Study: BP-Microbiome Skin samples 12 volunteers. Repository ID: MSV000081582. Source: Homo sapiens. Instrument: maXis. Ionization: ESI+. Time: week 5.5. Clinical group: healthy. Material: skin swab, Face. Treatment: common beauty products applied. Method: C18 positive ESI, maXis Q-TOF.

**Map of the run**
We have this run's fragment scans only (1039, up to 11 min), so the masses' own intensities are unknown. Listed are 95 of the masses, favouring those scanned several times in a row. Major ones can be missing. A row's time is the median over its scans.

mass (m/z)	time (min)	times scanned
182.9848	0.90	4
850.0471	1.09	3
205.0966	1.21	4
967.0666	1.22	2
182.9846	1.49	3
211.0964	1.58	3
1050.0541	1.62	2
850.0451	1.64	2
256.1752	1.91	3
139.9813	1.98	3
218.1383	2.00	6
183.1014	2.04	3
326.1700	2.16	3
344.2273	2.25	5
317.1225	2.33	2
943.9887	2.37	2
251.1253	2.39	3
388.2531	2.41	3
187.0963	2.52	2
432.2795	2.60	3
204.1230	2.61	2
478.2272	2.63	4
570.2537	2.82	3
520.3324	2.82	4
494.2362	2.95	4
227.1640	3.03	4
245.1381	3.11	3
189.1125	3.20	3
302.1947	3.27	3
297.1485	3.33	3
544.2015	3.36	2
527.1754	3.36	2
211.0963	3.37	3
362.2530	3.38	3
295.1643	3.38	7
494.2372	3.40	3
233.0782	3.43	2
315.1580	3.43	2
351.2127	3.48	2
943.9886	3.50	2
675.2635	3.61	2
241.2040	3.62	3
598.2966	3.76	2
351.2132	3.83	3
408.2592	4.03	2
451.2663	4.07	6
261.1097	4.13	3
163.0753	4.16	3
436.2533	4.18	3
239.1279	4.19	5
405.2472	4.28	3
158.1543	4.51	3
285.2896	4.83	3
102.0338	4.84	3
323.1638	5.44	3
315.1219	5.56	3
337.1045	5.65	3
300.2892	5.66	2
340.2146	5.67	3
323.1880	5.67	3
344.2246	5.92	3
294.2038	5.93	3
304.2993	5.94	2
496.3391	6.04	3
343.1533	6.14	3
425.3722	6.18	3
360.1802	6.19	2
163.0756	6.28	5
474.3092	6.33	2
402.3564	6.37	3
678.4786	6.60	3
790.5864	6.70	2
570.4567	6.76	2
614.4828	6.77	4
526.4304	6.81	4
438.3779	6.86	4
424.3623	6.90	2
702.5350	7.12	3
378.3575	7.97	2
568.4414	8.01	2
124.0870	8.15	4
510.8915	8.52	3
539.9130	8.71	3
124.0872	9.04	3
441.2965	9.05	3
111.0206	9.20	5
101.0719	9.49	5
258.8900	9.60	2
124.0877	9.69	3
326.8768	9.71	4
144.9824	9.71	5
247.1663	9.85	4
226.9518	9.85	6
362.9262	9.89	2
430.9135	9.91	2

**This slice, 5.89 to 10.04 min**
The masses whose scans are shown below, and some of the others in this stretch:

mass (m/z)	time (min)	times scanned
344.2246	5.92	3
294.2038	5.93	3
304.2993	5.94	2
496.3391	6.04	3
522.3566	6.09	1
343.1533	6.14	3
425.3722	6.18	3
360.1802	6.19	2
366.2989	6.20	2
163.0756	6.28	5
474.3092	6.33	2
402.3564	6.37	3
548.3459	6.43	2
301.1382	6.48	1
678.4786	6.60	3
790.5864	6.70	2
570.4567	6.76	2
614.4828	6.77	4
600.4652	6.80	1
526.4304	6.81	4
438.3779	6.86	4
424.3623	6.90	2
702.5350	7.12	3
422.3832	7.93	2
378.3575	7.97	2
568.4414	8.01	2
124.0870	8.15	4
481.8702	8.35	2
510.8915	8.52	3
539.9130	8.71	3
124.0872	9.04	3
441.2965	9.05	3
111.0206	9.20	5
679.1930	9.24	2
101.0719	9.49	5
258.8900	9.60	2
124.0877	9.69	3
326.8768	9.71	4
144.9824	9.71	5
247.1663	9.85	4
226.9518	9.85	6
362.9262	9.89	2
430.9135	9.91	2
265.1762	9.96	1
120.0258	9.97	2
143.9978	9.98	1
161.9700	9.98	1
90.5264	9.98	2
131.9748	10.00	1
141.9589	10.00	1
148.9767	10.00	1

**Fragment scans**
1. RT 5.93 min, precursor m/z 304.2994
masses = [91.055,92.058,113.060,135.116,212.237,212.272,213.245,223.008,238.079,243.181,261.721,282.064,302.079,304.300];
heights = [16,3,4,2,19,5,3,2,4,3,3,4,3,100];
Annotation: The ion is C21H38N+. Confidence 0.99. Likely class: Benzene and substituted derivatives.
Peaks: 304.300: C21H38N+ (precursor); 212.237: C14H30N+ loss of C7H8; 135.116: C10H15+ loss of C11H23N; 91.055: C7H7+

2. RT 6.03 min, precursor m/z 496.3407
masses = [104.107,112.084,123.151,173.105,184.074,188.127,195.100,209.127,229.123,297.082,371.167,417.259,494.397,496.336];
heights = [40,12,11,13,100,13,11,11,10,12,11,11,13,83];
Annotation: Lipid: LPC 16:0 (C24H50NO7P, [M+H]+). Branching and the place of the chain on the backbone are not determined.
Peaks: 496.336: C24H51NO7P+ (precursor); 229.123: C15H17O2+; 195.100: C11H15O3+; 188.127: C9H18NO3+; 104.107: C5H14NO+

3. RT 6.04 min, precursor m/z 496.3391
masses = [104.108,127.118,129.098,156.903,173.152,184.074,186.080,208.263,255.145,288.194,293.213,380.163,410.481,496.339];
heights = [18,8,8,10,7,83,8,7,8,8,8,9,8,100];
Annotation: Level 3: LPC 16:0 | C24H50NO7P | [M+H]+. Branching and the place of the chain on the backbone are not determined.
Peaks: 496.339: C24H51NO7P+ (precursor); 173.152: C10H21O2+; 104.108: C5H14NO+

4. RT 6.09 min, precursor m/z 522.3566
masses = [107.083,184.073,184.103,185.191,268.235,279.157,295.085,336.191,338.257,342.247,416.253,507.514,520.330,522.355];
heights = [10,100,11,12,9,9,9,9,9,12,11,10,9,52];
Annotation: Ion formula probably C26H53NO7P+. Confidence 0.57. Likely class: Glycerophospholipids.
Peaks: 522.355: C26H53NO7P+ (precursor); 336.191: C15H31NO5P+ loss of C11H22O2; 279.157: C16H23O4+; 185.191: C12H25O+; 184.073: C5H15NO4P+

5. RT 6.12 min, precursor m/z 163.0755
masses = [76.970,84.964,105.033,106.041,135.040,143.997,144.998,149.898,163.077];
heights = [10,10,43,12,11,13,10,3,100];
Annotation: Likely formula C10H10O2 ([M+H]+, ion C10H11O2+). Confidence 0.95.
Structure candidates for C10H10O2 [M+H]+, most likely first: Benzoylacetone, CC(=O)CC(=O)c1ccccc1 (0.41); 4-ethoxy-2-benzofuran, CCOc1cccc2cocc12 (0.11); 1-(7-methoxycyclohepta-1,3,4,6-tetraen-1-yl)ethanone, COC1=CC=C=CC=C1C(C)=O (0.09); not listed (0.39)
Peaks: 163.077: C10H11O2+ (precursor); 105.033: C7H5O+ loss of C3H6O

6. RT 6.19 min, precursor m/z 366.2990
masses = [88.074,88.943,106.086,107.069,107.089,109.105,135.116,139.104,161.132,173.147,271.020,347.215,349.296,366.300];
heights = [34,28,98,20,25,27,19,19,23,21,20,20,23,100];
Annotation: Probably FA 18:3 amide of diethanolamine, C22H39NO3, as [M+H]+.

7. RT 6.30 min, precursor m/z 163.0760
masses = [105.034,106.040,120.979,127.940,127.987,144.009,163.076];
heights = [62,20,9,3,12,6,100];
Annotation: Likely formula C10H10O2 ([M+H]+, ion C10H11O2+). Confidence 0.98.
Structure candidates for C10H10O2 [M+H]+, most likely first: Benzoylacetone, CC(=O)CC(=O)c1ccccc1 (0.41); Allyl benzoate, C=CCOC(=O)c1ccccc1 (0.08); 1-(7-methoxycyclohepta-1,3,4,6-tetraen-1-yl)ethanone, COC1=CC=C=CC=C1C(C)=O (0.05); not listed (0.46)
Peaks: 163.076: C10H11O2+ (precursor); 105.034: C7H5O+ loss of C3H6O

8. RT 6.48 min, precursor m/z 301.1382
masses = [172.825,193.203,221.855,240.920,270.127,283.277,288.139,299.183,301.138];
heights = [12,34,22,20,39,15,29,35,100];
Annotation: Ion formula probably C16H22NaO4+. This scan alone may not settle the call. Some main peaks are unassigned, so the spectrum may be mixed.

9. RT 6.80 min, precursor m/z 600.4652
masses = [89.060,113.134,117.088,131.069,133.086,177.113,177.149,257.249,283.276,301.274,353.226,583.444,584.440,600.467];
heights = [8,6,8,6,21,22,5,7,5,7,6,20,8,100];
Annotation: The ion is C30H66NO10+. Confidence 1.00. Likely class: Organooxygen compounds.
Peaks: 600.467: C30H66NO10+ (precursor); 584.440: C29H62NO10+ loss of CH4; 583.444: C30H63O10+ loss of NH3; 301.274: C18H37O3+; 257.249: C16H33O2+; 177.149: C9H21O3+; 177.113: C8H17O4+; 133.086: C6H13O3+; 131.069: C6H11O3+; 89.060: C4H9O2+

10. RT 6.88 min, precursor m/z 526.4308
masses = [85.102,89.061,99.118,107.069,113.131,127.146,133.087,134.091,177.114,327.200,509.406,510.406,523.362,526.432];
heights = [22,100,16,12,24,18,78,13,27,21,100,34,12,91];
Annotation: The ion is C27H60NO8+. Confidence 0.92. Likely class: Organooxygen compounds.
Peaks: 526.432: C27H60NO8+ (precursor); 509.406: C27H57O8+ loss of NH3; 327.200: C14H31O8+ loss of C13H29N; 113.131: C8H17+; 107.069: C4H11O3+; 85.102: C6H13+

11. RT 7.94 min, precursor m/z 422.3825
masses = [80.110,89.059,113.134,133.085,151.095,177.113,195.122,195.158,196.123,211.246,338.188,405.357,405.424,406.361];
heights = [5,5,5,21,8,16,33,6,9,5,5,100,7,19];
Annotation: Likely formula C23H48O5 ([M+NH4]+, ion C23H52NO5+). Confidence 0.93. Likely class: Organooxygen compounds.
Structure candidates for C23H48O5 [M+NH4]+, most likely first: 2-[2-[2-(2-pentadecoxyethoxy)ethoxy]ethoxy]ethanol, CCCCCCCCCCCCCCCOCCOCCOCCOCCO (0.46); CC(C)CCCC(C)CCCC(C)CCOCCOCCOCCOCCO (0.03); not listed (0.51)
Peaks: 405.357: C23H49O5+ loss of NH3; 195.122: C8H19O5+; 151.095: C6H15O4+

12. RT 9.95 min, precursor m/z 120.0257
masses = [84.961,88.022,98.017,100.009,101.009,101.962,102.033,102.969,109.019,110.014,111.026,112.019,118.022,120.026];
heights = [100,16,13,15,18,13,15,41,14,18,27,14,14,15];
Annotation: Reads as inorganic or metal-containing ion. This scan alone may not settle the call. Confidence 0.78.

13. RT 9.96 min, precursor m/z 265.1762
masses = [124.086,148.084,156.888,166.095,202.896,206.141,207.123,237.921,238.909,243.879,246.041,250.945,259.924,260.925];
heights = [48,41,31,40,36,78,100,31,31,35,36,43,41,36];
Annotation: Ion formula probably C12H21N6O+. Another ion of the same compound would help confirm this. Some main peaks are unassigned, so the spectrum may be mixed.

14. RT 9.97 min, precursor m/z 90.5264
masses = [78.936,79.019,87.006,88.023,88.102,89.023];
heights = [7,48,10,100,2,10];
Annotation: No confident formula. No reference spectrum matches.

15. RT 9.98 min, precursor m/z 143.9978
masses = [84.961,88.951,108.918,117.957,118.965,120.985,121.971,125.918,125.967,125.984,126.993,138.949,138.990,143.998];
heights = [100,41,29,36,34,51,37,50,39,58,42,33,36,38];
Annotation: Reads as inorganic or metal-containing ion. This scan alone may not settle the call. Confidence 0.56.

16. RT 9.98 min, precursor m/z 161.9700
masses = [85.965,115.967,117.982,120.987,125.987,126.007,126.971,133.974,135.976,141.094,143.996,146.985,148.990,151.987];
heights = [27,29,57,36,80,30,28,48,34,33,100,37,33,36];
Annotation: Reads as inorganic or metal-containing ion. This scan alone may not settle the call. Confidence 0.78.

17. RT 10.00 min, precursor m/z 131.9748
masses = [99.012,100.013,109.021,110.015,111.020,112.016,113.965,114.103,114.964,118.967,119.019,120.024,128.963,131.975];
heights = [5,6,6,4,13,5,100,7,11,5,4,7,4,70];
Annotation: Reads as inorganic or metal-containing ion. Confidence 0.80.

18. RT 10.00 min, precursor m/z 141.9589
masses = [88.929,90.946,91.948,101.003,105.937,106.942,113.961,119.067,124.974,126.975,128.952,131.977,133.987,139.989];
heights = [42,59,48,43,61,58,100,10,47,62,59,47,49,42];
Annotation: Reads as inorganic or metal-containing ion. This scan alone may not settle the call. Confidence 0.75.

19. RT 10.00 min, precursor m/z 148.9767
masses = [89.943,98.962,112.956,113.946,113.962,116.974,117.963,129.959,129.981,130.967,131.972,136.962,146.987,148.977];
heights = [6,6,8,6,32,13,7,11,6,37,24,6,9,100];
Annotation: Reads as inorganic or metal-containing ion. Confidence 0.80.

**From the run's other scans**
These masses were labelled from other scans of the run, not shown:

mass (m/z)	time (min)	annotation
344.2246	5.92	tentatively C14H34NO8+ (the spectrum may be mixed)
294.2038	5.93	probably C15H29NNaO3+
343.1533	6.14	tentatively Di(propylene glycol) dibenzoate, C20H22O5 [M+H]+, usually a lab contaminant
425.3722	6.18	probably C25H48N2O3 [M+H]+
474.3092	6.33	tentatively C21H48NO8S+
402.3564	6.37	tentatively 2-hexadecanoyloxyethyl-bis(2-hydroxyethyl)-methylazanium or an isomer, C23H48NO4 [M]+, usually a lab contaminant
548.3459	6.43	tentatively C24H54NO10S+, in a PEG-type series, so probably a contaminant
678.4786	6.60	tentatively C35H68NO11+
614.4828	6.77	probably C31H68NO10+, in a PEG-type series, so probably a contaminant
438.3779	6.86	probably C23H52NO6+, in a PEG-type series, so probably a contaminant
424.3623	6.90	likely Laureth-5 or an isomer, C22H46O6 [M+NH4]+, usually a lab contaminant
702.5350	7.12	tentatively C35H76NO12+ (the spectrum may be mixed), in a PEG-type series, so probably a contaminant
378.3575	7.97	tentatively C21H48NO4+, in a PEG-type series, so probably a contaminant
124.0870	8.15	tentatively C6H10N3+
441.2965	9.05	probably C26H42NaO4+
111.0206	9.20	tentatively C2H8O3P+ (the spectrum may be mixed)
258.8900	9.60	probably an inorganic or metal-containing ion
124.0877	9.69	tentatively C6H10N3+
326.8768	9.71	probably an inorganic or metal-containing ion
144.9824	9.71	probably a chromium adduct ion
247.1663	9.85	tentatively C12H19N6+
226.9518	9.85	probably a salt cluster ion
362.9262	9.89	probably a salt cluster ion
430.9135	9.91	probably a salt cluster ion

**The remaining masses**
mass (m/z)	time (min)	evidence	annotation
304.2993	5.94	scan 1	C21H38N+
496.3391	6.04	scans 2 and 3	LPC 16:0, C24H50NO7P [M+H]+
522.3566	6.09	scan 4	tentatively C26H53NO7P+
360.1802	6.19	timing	probably [M+NH4]+ of the molecule that gives 343.1533 (tentatively Di(propylene glycol) dibenzoate), usually a lab contaminant
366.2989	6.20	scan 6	likely FA 18:3 amide of diethanolamine, C22H39NO3 [M+H]+
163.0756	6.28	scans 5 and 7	probably C10H10O2 [M+H]+
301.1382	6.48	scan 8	tentatively C16H22NaO4+ (the spectrum may be mixed)
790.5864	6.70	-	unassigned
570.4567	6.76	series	probably a PEG-type polymer or detergent, in a series 44.026 Da apart in neutral mass
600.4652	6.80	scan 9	C30H66NO10+
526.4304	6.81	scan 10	C27H60NO8+, in a PEG-type series, so probably a contaminant
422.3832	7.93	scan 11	probably C23H48O5 [M+NH4]+, in a PEG-type series, so probably a contaminant
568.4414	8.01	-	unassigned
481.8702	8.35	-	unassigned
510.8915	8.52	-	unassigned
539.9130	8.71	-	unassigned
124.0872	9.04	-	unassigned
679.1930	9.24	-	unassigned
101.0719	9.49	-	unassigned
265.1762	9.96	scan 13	tentatively C12H21N6O+ (the spectrum may be mixed)
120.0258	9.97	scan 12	probably an inorganic or metal-containing ion
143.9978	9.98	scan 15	probably an inorganic or metal-containing ion
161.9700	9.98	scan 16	probably an inorganic or metal-containing ion
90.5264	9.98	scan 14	unassigned
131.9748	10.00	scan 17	probably an inorganic or metal-containing ion
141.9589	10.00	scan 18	probably an inorganic or metal-containing ion
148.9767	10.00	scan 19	probably an inorganic or metal-containing ion

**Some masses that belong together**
- At 6.14 min, 2 masses probably come from one molecule, tentatively Di(propylene glycol) dibenzoate (C20H22O5), usually a lab contaminant: 343.1533 [M+H]+ and 360.1802 [M+NH4]+.